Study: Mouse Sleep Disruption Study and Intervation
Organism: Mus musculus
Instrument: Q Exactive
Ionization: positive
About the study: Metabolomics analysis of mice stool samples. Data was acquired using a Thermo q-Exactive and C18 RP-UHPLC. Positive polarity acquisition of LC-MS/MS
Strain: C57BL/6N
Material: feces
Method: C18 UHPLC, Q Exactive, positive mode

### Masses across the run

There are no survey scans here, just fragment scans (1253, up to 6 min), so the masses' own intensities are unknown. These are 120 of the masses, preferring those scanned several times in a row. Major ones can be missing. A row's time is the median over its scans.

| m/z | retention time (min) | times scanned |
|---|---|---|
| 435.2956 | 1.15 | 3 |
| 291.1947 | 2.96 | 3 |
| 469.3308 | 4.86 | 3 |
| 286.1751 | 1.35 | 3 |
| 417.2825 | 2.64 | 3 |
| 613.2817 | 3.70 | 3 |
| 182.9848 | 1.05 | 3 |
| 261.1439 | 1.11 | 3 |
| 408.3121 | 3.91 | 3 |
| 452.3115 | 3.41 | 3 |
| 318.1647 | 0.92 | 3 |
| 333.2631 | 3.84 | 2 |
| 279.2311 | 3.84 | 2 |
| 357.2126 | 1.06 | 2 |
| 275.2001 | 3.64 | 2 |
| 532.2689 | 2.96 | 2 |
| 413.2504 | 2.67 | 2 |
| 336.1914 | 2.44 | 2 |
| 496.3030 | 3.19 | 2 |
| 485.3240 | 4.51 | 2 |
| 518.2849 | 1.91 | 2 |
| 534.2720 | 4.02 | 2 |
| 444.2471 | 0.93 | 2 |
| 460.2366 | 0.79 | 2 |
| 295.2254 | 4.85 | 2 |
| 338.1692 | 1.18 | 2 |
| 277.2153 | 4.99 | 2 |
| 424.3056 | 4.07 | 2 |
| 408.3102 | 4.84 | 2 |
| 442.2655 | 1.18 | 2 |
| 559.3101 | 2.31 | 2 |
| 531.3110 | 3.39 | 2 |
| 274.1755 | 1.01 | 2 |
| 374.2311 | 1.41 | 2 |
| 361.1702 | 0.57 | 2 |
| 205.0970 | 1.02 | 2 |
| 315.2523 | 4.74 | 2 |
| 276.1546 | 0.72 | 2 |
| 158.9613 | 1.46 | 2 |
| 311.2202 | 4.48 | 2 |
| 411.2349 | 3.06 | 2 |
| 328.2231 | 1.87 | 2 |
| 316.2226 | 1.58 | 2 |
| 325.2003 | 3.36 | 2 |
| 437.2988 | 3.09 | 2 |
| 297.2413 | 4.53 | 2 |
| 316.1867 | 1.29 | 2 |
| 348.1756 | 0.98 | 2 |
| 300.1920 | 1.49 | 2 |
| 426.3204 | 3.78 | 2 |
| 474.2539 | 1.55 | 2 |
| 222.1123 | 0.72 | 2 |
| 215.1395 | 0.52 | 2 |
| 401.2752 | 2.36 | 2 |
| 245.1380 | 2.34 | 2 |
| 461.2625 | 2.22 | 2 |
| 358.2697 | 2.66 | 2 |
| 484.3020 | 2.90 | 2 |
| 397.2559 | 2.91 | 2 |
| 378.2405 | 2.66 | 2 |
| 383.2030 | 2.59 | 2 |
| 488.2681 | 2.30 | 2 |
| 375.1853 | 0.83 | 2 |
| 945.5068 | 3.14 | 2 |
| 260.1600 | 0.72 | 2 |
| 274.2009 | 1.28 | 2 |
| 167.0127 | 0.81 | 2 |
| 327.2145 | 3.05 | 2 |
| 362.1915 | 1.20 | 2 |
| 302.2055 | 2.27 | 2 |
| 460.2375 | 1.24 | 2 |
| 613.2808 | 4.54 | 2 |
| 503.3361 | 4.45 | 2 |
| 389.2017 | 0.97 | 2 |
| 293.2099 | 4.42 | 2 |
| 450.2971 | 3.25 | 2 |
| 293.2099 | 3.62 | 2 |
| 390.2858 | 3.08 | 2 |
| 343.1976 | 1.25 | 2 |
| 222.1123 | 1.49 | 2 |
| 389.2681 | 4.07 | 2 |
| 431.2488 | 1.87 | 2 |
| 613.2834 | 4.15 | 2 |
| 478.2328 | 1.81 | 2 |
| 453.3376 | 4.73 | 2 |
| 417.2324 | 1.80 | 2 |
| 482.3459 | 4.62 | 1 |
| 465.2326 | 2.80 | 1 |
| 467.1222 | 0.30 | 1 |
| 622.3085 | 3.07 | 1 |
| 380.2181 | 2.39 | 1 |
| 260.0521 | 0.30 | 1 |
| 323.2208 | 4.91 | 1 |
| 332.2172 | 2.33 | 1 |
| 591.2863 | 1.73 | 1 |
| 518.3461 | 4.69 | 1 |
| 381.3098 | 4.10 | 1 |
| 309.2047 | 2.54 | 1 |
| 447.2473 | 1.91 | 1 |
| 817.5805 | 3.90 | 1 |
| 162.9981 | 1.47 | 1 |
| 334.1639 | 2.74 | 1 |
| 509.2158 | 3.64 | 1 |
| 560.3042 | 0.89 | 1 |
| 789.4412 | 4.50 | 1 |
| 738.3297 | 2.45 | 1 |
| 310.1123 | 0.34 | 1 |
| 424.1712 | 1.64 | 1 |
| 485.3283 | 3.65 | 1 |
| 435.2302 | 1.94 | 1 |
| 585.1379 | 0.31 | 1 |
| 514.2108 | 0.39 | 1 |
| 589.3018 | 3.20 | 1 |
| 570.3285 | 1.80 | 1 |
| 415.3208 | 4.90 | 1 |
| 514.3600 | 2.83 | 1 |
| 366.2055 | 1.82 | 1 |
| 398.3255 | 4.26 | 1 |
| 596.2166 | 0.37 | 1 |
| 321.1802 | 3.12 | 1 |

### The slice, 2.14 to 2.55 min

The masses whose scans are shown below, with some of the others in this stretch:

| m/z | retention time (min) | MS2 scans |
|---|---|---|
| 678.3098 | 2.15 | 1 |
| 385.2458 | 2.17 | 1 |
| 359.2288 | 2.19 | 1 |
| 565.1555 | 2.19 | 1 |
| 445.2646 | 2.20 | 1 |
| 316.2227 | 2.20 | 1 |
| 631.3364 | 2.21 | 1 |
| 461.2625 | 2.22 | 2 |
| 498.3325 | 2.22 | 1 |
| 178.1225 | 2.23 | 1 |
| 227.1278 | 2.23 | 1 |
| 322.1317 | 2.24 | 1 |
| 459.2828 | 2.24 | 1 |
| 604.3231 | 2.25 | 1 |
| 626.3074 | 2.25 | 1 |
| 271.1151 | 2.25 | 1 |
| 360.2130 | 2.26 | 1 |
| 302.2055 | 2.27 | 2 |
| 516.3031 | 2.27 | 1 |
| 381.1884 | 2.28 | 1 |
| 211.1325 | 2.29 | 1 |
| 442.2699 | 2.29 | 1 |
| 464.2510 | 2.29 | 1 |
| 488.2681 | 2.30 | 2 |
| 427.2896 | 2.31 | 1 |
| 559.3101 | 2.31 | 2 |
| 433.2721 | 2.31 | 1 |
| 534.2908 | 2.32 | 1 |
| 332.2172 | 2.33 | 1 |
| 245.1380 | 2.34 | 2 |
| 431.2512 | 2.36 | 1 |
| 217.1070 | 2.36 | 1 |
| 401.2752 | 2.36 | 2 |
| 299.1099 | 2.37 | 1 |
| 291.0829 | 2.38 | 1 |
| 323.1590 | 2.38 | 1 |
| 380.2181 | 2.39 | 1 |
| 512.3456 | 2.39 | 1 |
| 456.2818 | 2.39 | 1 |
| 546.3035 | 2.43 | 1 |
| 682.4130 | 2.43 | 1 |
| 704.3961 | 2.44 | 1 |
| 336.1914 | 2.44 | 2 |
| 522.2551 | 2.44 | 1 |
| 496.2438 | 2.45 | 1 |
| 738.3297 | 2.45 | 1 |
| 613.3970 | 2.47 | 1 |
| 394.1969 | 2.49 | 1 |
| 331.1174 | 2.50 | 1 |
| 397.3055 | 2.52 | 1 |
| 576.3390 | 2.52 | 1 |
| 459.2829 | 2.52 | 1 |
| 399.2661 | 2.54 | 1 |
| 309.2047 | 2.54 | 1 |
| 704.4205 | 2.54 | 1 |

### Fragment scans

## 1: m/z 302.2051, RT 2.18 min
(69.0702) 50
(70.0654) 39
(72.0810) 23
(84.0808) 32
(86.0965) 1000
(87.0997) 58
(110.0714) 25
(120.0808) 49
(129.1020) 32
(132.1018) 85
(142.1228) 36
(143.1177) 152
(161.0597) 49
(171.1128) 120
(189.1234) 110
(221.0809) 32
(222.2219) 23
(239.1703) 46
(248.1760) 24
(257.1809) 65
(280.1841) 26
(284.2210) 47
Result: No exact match. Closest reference: Leucylvaline, CC(C)CC(N)C(=O)NC(C(=O)O)C(C)C ([M+H]+ 231.1703), shifted by +71.0371 (+C3H5NO). Ion C14H28N3O4+, neutral C14H27N3O4. The formula is firmer than the structure.
Peaks: 69.0702 C5H9+ | 70.0654 C4H8N+ | 72.0810 C4H10N+ | 86.0965 C5H12N+ | 132.1018 C6H14NO2+ loss of C8H14N2O2 | 143.1177 C7H15N2O+ loss of C7H13NO3 | 189.1234 C8H17N2O3+ loss of C6H11NO

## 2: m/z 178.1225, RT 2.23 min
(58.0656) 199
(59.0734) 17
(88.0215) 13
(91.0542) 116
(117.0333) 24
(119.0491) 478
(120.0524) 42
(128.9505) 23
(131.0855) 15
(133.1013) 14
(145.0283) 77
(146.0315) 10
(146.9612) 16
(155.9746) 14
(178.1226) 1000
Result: Composition C11H16NO+; not identified further.
Peaks: 58.0656 C3H8N+ loss of C8H8O | 91.0542 C7H7+ loss of C4H9NO | 119.0491 C8H7O+ loss of C3H9N | 178.1226 C11H16NO+ precursor
Ranked candidates for C11H16NO [M]+: (3-formylphenyl)methyl-trimethylazanium, C[N+](C)(C)Cc1cccc(C=O)c1 (0.34) | (2-formylphenyl)methyl-trimethylazanium, C[N+](C)(C)Cc1ccccc1C=O (0.27) | trimethyl(phenacyl)azanium, C[N+](C)(C)CC(=O)c1ccccc1 (0.16) | (4-formylphenyl)methyl-trimethylazanium, C[N+](C)(C)Cc1ccc(C=O)cc1 (0.04) | something else (0.19)

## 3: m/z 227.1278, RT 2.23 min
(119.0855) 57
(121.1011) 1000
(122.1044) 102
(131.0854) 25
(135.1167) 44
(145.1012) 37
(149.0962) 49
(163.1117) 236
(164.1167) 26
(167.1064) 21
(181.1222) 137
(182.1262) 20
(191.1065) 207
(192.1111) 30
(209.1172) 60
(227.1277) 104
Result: Composition C12H19O4+; not identified further.
Peaks: 119.0855 C9H11+ loss of C3H8O4 | 121.1011 C9H13+ loss of C3H6O4 | 135.1167 C10H15+ loss of C2H4O4 | 149.0962 C10H13O+ loss of C2H6O3 | 163.1117 C11H15O+ loss of CH2O2 + H2O | 181.1222 C11H17O2+ loss of CH2O2 | 191.1065 C12H15O2+ loss of 2 H2O | 209.1172 C12H17O3+ loss of H2O | 227.1277 C12H19O4+ precursor

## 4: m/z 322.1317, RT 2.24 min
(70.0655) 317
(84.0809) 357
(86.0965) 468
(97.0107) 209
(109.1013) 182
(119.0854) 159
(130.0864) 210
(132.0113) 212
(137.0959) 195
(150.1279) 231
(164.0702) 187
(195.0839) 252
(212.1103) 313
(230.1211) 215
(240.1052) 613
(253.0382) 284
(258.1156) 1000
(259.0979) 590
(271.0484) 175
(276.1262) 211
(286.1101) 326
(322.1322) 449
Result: C13H24NO6S+; most likely C13H23NO6S as [M+H]+. No structure assigned.
Peaks: 70.0655 C4H8N+ | 84.0809 C5H10N+ | 86.0965 C5H12N+ | 97.0107 C5H5S+ | 109.1013 C8H13+ | 119.0854 C9H11+ | 130.0864 C6H12NO2+ loss of C7H12O4S | 132.0113 C4H6NO2S+ loss of C9H18O4 | 137.0959 C9H13O+ loss of C4H11NO5S | 150.1279 C10H16N+ loss of C3H8O6S | 164.0702 C9H10NO2+ | 195.0839 C11H15OS+ | 212.1103 C11H18NOS+ loss of C2H6O5 | 230.1211 C11H20NO2S+ loss of C2H4O4 | 240.1052 C12H18NO2S+ | 258.1156 C12H20NO3S+ loss of CH2O2 + H2O | 276.1262 C12H22NO4S+ loss of CH2O2 | 286.1101 C13H20NO4S+ loss of 2 H2O | 322.1322 C13H24NO6S+ precursor

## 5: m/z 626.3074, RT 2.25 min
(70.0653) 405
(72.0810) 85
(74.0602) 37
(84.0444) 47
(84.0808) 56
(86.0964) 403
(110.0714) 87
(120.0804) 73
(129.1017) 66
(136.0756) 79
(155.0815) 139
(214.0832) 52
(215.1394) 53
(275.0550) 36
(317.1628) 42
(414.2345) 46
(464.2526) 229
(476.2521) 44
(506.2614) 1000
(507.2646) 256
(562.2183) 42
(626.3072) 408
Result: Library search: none. No formula scored well. Losses from the precursor: C6H10O5 to 464.2526. By mass alone: 120.0804 C8H10N+, 86.0964 C5H12N+, 84.0808 C5H10N+, 72.0810 C4H10N+, 70.0653 C4H8N+. Commonly read as 86.0964 (leucine or isoleucine immonium), 70.0653 (proline immonium), though other structures fit.

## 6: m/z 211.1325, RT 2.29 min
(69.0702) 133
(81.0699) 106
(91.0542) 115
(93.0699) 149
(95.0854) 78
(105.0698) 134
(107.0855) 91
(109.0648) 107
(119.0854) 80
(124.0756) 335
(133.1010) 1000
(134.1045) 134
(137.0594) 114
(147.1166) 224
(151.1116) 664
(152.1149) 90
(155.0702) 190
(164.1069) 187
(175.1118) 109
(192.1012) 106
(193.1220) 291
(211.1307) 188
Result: C12H19O3+; most likely C12H18O3 as [M+H]+. No structure assigned.
Peaks: 69.0702 C5H9+ loss of C7H10O3 | 81.0699 C6H9+ loss of C6H10O3 | 91.0542 C7H7+ loss of C5H12O3 | 93.0699 C7H9+ loss of C5H10O3 | 95.0854 C7H11+ loss of C5H8O3 | 105.0698 C8H9+ loss of C4H10O3 | 107.0855 C8H11+ loss of C4H8O3 | 109.0648 C7H9O+ loss of C5H10O2 | 119.0854 C9H11+ loss of C3H8O3 | 133.1010 C10H13+ loss of C2H6O3 | 137.0594 C8H9O2+ loss of C4H10O | 147.1166 C11H15+ loss of CH2O2 + H2O | 151.1116 C10H15O+ loss of C2H4O2 | 155.0702 C8H11O3+ loss of C4H8 | 175.1118 C12H15O+ loss of 2 H2O | 193.1220 C12H17O2+ loss of H2O | 211.1307 C12H19O3+ precursor
Ranked candidates for C12H18O3 [M+H]+: Jasmonic acid, CCC=CCC1C(=O)CCC1CC(=O)O (0.27) | Botryosphaerinone, CCC=CCC1CC(=O)CC1CC(=O)O (0.04) | CCC=CCC12OC1CCC2CC(=O)O (0.03) | something else (0.66)

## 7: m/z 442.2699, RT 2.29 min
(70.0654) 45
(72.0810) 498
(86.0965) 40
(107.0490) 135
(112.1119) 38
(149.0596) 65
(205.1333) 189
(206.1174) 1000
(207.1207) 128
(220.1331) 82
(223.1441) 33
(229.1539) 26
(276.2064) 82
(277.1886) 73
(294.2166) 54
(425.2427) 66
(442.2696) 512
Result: C25H36N3O4+; most likely C25H35N3O4 as [M+H]+. No structure assigned. Class: Phenols.
Peaks: 70.0654 C4H8N+ | 72.0810 C4H10N+ | 86.0965 C5H12N+ | 107.0490 C7H7O+ | 149.0596 C9H9O2+ | 205.1333 C12H17N2O+ | 206.1174 C12H16NO2+ | 220.1331 C13H18NO2+ | 276.2064 C16H26N3O+ loss of C9H10O3 | 294.2166 C16H28N3O2+ loss of C9H8O2 | 425.2427 C25H33N2O4+ loss of NH3 | 442.2696 C25H36N3O4+ precursor
Ranked candidates for C25H35N3O4 [M+H]+: NCCCCN(CCCNC(=O)CCc1ccc(O)cc1)C(=O)CCc1ccc(O)cc1 (in silico) (0.17) | O=C(CCc1ccc(O)cc1)NCCCCNCCCNC(=O)CCc1ccc(O)cc1 (in silico) (0.03) | something else (0.80)

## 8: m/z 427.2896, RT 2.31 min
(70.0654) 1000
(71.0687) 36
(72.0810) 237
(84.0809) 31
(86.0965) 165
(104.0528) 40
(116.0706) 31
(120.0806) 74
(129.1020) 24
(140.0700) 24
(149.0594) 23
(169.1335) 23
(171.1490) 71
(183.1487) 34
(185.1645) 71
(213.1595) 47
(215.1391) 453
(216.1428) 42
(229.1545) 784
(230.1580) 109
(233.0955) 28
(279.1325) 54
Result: C21H39N4O5+; most likely C21H38N4O5 as [M+H]+. No structure assigned. Class: Polypeptides.
Peaks: 70.0654 C4H8N+ | 72.0810 C4H10N+ | 86.0965 C5H12N+ | 120.0806 C8H10N+ | 171.1490 C9H19N2O+ | 185.1645 C10H21N2O+ | 213.1595 C11H21N2O2+ | 215.1391 C10H19N2O3+ | 229.1545 C11H21N2O3+ loss of C10H18N2O2

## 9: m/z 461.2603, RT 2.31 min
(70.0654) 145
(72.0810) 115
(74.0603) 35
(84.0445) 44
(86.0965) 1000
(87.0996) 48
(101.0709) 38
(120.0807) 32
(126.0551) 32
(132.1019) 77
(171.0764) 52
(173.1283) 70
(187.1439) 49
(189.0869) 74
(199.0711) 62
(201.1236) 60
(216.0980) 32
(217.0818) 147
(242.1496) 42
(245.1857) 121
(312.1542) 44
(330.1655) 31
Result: C20H37N4O8+; most likely C20H36N4O8 as [M+H]+. No structure assigned. Class: Polypeptides.
Peaks: 70.0654 C4H8N+ | 72.0810 C4H10N+ | 84.0445 C4H6NO+ | 86.0965 C5H12N+ | 132.1019 C6H14NO2+ | 171.0764 C7H11N2O3+ | 173.1283 C8H17N2O2+ | 187.1439 C9H19N2O2+ | 189.0869 C7H13N2O4+ | 199.0711 C8H11N2O4+ | 201.1236 C9H17N2O3+ | 217.0818 C8H13N2O5+ | 242.1496 C11H20N3O3+ | 245.1857 C12H25N2O3+ | 312.1542 C14H22N3O5+ loss of C6H15NO3

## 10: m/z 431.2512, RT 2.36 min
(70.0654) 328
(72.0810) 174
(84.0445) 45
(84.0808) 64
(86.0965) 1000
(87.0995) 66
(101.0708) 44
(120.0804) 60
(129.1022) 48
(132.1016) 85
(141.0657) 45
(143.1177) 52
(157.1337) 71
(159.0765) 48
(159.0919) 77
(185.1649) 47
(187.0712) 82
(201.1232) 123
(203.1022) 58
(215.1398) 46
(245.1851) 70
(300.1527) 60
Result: C19H35N4O7+; most likely C19H34N4O7 as [M+H]+. No structure assigned.
Peaks: 70.0654 C4H8N+ | 72.0810 C4H10N+ | 84.0445 C4H6NO+ | 84.0808 C5H10N+ | 86.0965 C5H12N+ | 101.0708 C4H9N2O+ | 120.0804 C8H10N+ | 129.1022 C6H13N2O+ | 132.1016 C6H14NO2+ | 141.0657 C6H9N2O2+ | 143.1177 C7H15N2O+ | 157.1337 C8H17N2O+ | 159.0765 C6H11N2O3+ | 159.0919 C10H11N2+ | 185.1649 C10H21N2O+ | 187.0712 C7H11N2O4+ | 201.1232 C9H17N2O3+ | 203.1022 C8H15N2O4+ | 215.1398 C10H19N2O3+ | 245.1851 C12H25N2O3+ loss of C7H10N2O4

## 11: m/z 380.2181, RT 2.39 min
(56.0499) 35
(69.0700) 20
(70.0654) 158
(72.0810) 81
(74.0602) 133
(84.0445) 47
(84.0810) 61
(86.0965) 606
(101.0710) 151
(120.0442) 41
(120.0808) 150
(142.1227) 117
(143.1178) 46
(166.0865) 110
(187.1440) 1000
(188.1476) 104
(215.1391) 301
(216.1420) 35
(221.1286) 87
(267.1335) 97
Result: C19H30N3O5+; most likely C19H29N3O5 as [M+H]+. No structure assigned.
Peaks: 70.0654 C4H8N+ | 72.0810 C4H10N+ | 74.0602 C3H8NO+ | 84.0445 C4H6NO+ | 84.0810 C5H10N+ | 86.0965 C5H12N+ | 101.0710 C4H9N2O+ | 120.0442 C7H6NO+ | 120.0808 C8H10N+ | 142.1227 C8H16NO+ | 143.1178 C7H15N2O+ | 166.0865 C9H12NO2+ | 187.1440 C9H19N2O2+ loss of C10H11NO3 | 215.1391 C10H19N2O3+ loss of C9H11NO2 | 221.1286 C12H17N2O2+ loss of C7H13NO3 | 267.1335 C13H19N2O4+ loss of C6H11NO
Ranked candidates for C19H29N3O5 [M+H]+: Thr-Ile-Phe, CCC(C)C(NC(=O)C(N)C(C)O)C(=O)NC(Cc1ccccc1)C(=O)O (0.44) | Thr-Leu-Phe, CC(C)CC(NC(=O)C(N)C(C)O)C(=O)NC(Cc1ccccc1)C(=O)O (0.07) | something else (0.49)

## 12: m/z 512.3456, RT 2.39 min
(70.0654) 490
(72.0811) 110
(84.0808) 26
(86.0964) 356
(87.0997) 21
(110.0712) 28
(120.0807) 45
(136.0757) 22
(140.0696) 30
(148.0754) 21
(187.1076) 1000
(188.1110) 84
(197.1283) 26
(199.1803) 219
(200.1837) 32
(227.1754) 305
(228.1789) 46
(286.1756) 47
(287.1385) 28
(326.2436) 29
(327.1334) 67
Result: C25H46N5O6+; most likely C25H45N5O6 as [M+H]+. No structure assigned. Class: Polypeptides.
Peaks: 70.0654 C4H8N+ | 72.0811 C4H10N+ | 86.0964 C5H12N+ | 120.0807 C8H10N+ | 187.1076 C8H15N2O3+ | 199.1803 C11H23N2O+ | 227.1754 C12H23N2O2+ | 286.1756 C13H24N3O4+

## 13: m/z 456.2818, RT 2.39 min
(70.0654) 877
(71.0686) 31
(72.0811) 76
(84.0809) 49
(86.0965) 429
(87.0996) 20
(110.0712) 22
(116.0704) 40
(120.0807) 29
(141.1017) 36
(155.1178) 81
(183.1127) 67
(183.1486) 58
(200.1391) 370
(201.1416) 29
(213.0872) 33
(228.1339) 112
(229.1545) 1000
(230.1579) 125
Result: Composition C21H38N5O6+; not identified further. Class: Polypeptides.
Peaks: 70.0654 C4H8N+ | 72.0811 C4H10N+ | 84.0809 C5H10N+ | 86.0965 C5H12N+ | 155.1178 C8H15N2O+ | 183.1127 C9H15N2O2+ | 183.1486 C10H19N2O+ | 200.1391 C9H18N3O2+ | 228.1339 C10H18N3O3+ | 229.1545 C11H21N2O3+

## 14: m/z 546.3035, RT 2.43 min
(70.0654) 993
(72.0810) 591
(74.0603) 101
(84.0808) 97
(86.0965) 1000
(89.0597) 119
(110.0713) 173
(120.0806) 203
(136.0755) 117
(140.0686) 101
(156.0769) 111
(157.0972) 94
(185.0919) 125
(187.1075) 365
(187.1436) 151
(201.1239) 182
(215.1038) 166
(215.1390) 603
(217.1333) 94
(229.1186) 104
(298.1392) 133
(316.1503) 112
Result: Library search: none. No formula scored well. By mass alone: 120.0806 C8H10N+, 89.0597 C4H9O2+, 86.0965 C5H12N+, 84.0808 C5H10N+, 74.0603 C3H8NO+, 72.0810 C4H10N+, 70.0654 C4H8N+. Commonly read as 120.0806 (phenylalanine immonium), 86.0965 (leucine or isoleucine immonium), 70.0654 (proline immonium), though other structures fit.

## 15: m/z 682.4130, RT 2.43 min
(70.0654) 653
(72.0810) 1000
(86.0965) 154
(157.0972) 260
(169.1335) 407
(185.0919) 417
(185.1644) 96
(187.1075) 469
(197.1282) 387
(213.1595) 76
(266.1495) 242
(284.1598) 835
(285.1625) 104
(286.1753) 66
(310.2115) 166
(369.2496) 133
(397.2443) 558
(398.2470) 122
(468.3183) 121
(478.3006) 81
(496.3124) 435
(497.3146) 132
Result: C32H56N7O9+; most likely C32H55N7O9 as [M+H]+. No structure assigned. Class: Polypeptides.
Peaks: 70.0654 C4H8N+ | 72.0810 C4H10N+ | 86.0965 C5H12N+ | 157.0972 C7H13N2O2+ | 169.1335 C9H17N2O+ | 185.0919 C8H13N2O3+ | 185.1644 C10H21N2O+ | 187.1075 C8H15N2O3+ | 197.1282 C10H17N2O2+ | 213.1595 C11H21N2O2+ | 266.1495 C13H20N3O3+ | 284.1598 C13H22N3O4+ | 286.1753 C13H24N3O4+ | 310.2115 C16H28N3O3+ | 496.3124 C24H42N5O6+ loss of C8H14N2O3

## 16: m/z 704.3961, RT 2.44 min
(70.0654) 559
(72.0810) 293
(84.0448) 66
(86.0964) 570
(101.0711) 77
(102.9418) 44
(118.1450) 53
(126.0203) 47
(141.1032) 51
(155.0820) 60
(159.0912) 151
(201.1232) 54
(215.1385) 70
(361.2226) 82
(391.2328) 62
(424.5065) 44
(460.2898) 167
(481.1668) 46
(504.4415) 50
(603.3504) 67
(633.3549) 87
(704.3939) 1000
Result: Appears at about the same time as scan 15, and the two masses fit one molecule, C32H55N7O9, as [M+H]+ there and [M+Na]+ here. So this ion is probably C32H55N7NaO9+.
Peaks: 70.0654 C4H8N+ | 72.0810 C4H10N+ | 84.0448 C4H6NO+ | 86.0964 C5H12N+ | 101.0711 C4H9N2O+ | 159.0912 C10H11N2+ | 201.1232 C9H17N2O3+ | 215.1385 C10H19N2O3+ | 633.3549 C29H50N6NaO8+ loss of C3H5NO | 704.3939 C32H55N7NaO9+ precursor

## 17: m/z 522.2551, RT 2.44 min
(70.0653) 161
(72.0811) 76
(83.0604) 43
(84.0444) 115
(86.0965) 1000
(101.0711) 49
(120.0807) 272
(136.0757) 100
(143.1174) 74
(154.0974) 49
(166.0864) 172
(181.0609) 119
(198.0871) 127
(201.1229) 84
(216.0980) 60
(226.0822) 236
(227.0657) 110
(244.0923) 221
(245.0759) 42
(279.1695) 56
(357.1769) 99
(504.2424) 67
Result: C24H36N5O8+; most likely C24H35N5O8 as [M+H]+. No structure assigned. Class: Polypeptides.
Peaks: 70.0653 C4H8N+ | 72.0811 C4H10N+ | 83.0604 C4H7N2+ | 84.0444 C4H6NO+ | 86.0965 C5H12N+ | 101.0711 C4H9N2O+ | 120.0807 C8H10N+ | 136.0757 C8H10NO+ | 143.1174 C7H15N2O+ | 154.0974 C7H12N3O+ | 166.0864 C9H12NO2+ | 181.0609 C8H9N2O3+ | 198.0871 C8H12N3O3+ | 201.1229 C9H17N2O3+ | 216.0980 C8H14N3O4+ | 226.0822 C9H12N3O4+ | 227.0657 C9H11N2O5+ | 244.0923 C9H14N3O5+ | 245.0759 C9H13N2O6+ | 279.1695 C15H23N2O3+ | 357.1769 C15H25N4O6+ loss of C9H11NO2 | 504.2424 C24H34N5O7+ loss of H2O
Ranked candidates for C24H35N5O8 [M+H]+: CCC(C)C(NC(=O)C(CC(=O)O)NC(=O)C(N)CCC(N)=O)C(=O)NC(Cc1ccccc1)C(=O)O (in silico) (0.13) | something else (0.87)

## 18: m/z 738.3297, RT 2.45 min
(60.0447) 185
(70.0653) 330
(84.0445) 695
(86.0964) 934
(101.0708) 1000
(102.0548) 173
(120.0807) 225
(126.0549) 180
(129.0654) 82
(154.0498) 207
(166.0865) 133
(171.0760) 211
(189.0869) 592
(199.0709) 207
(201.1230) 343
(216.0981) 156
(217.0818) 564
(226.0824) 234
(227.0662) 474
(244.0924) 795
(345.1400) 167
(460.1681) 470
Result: Composition C32H48N7O13+; not identified further. Class: Carboxylic acids and derivatives.
Peaks: 60.0447 C2H6NO+ | 70.0653 C4H8N+ | 84.0445 C4H6NO+ | 86.0964 C5H12N+ | 101.0708 C4H9N2O+ | 102.0548 C4H8NO2+ | 120.0807 C8H10N+ | 126.0549 C6H8NO2+ | 129.0654 C5H9N2O2+ | 154.0498 C7H8NO3+ | 166.0865 C9H12NO2+ | 171.0760 C7H11N2O3+ | 189.0869 C7H13N2O4+ | 199.0709 C8H11N2O4+ | 201.1230 C9H17N2O3+ | 460.1681 C17H26N5O10+

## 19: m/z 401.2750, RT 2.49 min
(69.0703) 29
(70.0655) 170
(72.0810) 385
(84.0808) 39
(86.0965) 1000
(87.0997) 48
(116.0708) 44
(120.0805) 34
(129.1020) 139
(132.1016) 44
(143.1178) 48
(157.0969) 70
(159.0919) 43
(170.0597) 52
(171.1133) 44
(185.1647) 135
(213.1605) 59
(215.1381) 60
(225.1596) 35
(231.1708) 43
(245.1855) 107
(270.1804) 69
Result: C19H37N4O5+; most likely C19H36N4O5 as [M+H]+. No structure assigned. Class: Polypeptides.
Peaks: 70.0655 C4H8N+ | 72.0810 C4H10N+ | 86.0965 C5H12N+ | 116.0708 C5H10NO2+ | 129.1020 C6H13N2O+ | 132.1016 C6H14NO2+ | 143.1178 C7H15N2O+ | 157.0969 C7H13N2O2+ | 159.0919 C10H11N2+ | 170.0597 C11H8NO+ | 171.1133 C8H15N2O2+ | 185.1647 C10H21N2O+ | 213.1605 C11H21N2O2+ loss of C8H16N2O3 | 215.1381 C10H19N2O3+ loss of C9H18N2O2 | 231.1708 C11H23N2O3+ loss of C8H14N2O2 | 245.1855 C12H25N2O3+ loss of C7H12N2O2 | 270.1804 C13H24N3O3+ loss of C6H13NO2

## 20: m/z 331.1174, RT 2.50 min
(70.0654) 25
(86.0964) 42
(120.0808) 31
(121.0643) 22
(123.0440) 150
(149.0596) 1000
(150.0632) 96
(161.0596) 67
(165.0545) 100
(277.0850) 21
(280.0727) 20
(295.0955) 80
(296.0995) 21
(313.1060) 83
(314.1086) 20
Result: C18H19O6+; most likely C18H18O6 as [M+H]+. No structure assigned. Class: Furanoid lignans.
Peaks: 123.0440 C7H7O2+ | 149.0596 C9H9O2+ loss of C9H10O4 | 161.0596 C10H9O2+ loss of C8H10O4 | 165.0545 C9H9O3+ loss of C9H10O3 | 295.0955 C18H15O4+ loss of 2 H2O | 313.1060 C18H17O5+ loss of H2O
Ranked candidates for C18H18O6 [M+H]+: 3,4-bis[(3,4-dihydroxyphenyl)methyl]oxolan-2-one, O=C1OCC(Cc2ccc(O)c(O)c2)C1Cc1ccc(O)c(O)c1 (0.13) | O=C1OCC(Cc2cc(O)cc(O)c2)C1Cc1cc(O)cc(O)c1 (in silico) (0.06) | something else (0.81)

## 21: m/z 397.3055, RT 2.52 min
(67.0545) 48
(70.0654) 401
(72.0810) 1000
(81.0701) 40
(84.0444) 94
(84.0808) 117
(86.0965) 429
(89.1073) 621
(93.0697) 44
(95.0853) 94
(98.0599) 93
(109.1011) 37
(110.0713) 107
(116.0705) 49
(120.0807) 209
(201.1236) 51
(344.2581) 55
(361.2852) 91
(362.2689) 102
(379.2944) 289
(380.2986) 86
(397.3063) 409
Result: C22H41N2O4+; most likely C22H40N2O4 as [M+H]+. No structure assigned.
Peaks: 67.0545 C5H7+ | 70.0654 C4H8N+ | 72.0810 C4H10N+ | 81.0701 C6H9+ | 84.0444 C4H6NO+ | 84.0808 C5H10N+ | 86.0965 C5H12N+ | 89.1073 C4H13N2+ | 93.0697 C7H9+ | 95.0853 C7H11+ | 98.0599 C5H8NO+ | 116.0705 C5H10NO2+ | 120.0807 C8H10N+ | 201.1236 C9H17N2O3+ loss of C13H24O | 344.2581 C22H34NO2+ loss of 2 H2O + NH3 | 361.2852 C22H37N2O2+ loss of 2 H2O | 362.2689 C22H36NO3+ loss of H2O + NH3 | 379.2944 C22H39N2O3+ loss of H2O | 397.3063 C22H41N2O4+ precursor

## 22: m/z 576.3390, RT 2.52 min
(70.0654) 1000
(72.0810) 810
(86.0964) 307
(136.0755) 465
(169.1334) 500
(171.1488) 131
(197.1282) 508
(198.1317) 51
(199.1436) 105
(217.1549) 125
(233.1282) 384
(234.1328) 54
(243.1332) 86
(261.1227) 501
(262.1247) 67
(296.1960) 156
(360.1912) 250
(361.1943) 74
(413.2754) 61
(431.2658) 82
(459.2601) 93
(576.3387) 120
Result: C29H46N5O7+; most likely C29H45N5O7 as [M+H]+. No structure assigned. Class: Polypeptides.
Peaks: 70.0654 C4H8N+ | 72.0810 C4H10N+ | 86.0964 C5H12N+ | 136.0755 C8H10NO+ | 169.1334 C9H17N2O+ | 171.1488 C9H19N2O+ | 197.1282 C10H17N2O2+ | 199.1436 C10H19N2O2+ | 217.1549 C10H21N2O3+ | 233.1282 C13H17N2O2+ | 243.1332 C11H19N2O4+ | 261.1227 C14H17N2O3+ | 296.1960 C15H26N3O3+ | 360.1912 C19H26N3O4+ | 413.2754 C20H37N4O5+ loss of C9H9NO2 | 431.2658 C23H35N4O4+ loss of C6H11NO3 | 459.2601 C24H35N4O5+ loss of C5H11NO2 | 576.3387 C29H46N5O7+ precursor
Ranked candidates for C29H45N5O7 [M+H]+: CC(C)C(NC(=O)C(NC(=O)C(NC(=O)C1CCCN1C(=O)C(N)Cc1ccc(O)cc1)C(C)C)C(C)C)C(=O)O (in silico) (0.22) | something else (0.78)

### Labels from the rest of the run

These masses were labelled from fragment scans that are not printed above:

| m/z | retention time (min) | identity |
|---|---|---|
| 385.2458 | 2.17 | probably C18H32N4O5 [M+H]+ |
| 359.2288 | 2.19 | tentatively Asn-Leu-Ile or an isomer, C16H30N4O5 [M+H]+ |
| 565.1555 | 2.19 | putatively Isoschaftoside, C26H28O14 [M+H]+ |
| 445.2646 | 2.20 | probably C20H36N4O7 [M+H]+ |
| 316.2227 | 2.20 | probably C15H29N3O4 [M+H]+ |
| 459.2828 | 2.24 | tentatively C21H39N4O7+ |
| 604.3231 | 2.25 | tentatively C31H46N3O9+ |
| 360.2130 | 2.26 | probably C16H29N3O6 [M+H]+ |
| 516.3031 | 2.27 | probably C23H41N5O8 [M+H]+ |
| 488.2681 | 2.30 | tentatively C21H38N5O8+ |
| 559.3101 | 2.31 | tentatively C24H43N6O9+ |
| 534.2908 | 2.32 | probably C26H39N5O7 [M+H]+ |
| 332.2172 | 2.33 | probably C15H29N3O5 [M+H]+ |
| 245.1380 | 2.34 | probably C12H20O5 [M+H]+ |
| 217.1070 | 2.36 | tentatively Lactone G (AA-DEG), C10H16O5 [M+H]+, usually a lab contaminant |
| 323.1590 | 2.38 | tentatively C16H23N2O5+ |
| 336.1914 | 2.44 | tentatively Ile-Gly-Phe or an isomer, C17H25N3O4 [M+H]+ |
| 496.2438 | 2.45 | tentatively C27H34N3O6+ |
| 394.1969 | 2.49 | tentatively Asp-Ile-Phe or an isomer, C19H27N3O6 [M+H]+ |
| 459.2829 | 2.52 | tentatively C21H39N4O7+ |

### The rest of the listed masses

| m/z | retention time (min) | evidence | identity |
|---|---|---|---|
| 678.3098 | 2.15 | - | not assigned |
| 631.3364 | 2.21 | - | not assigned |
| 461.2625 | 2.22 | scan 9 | probably C20H36N4O8 [M+H]+ |
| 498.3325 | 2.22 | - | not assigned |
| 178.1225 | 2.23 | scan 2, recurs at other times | C11H16NO+ (perhaps background, or a peak's tail) |
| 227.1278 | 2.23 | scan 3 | C12H19O4+ |
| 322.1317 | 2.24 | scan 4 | probably C13H23NO6S [M+H]+ |
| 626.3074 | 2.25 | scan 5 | not assigned |
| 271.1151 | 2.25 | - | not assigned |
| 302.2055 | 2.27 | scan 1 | probably C14H27N3O4 [M+H]+ |
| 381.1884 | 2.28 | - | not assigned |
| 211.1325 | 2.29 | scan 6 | probably C12H18O3 [M+H]+ |
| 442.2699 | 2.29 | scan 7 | probably C25H35N3O4 [M+H]+ |
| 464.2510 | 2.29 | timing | probably [M+Na]+ of the molecule that gives 442.2699 (C25H35N3O4) |
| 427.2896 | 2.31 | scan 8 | probably C21H38N4O5 [M+H]+ |
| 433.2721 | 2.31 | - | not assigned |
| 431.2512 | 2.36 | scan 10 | probably C19H34N4O7 [M+H]+ |
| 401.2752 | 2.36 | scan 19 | probably C19H36N4O5 [M+H]+ |
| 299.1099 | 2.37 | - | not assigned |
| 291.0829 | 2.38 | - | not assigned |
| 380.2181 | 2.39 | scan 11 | probably C19H29N3O5 [M+H]+ |
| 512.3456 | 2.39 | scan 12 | probably C25H45N5O6 [M+H]+ |
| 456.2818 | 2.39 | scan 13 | C21H38N5O6+ |
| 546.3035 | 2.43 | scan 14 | not assigned |
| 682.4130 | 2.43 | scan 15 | probably C32H55N7O9 [M+H]+ |
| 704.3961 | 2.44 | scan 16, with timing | probably [M+Na]+ of the molecule that gives 682.4130 (C32H55N7O9) |
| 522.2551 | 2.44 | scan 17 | probably C24H35N5O8 [M+H]+ |
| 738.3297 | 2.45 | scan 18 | C32H48N7O13+ |
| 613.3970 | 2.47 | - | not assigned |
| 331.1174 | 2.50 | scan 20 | probably C18H18O6 [M+H]+ |
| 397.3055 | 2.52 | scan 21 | probably C22H40N2O4 [M+H]+ |
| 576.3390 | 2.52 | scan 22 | probably C29H45N5O7 [M+H]+ |
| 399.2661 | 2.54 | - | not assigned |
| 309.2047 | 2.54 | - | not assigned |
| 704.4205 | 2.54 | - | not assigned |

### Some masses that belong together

- At 2.29 min, 2 masses probably come from one molecule, C25H35N3O4: 442.2699 [M+H]+ and 464.2510 [M+Na]+.
- At 2.43 min, 2 masses probably come from one molecule, C32H55N7O9: 682.4130 [M+H]+ and 704.3961 [M+Na]+.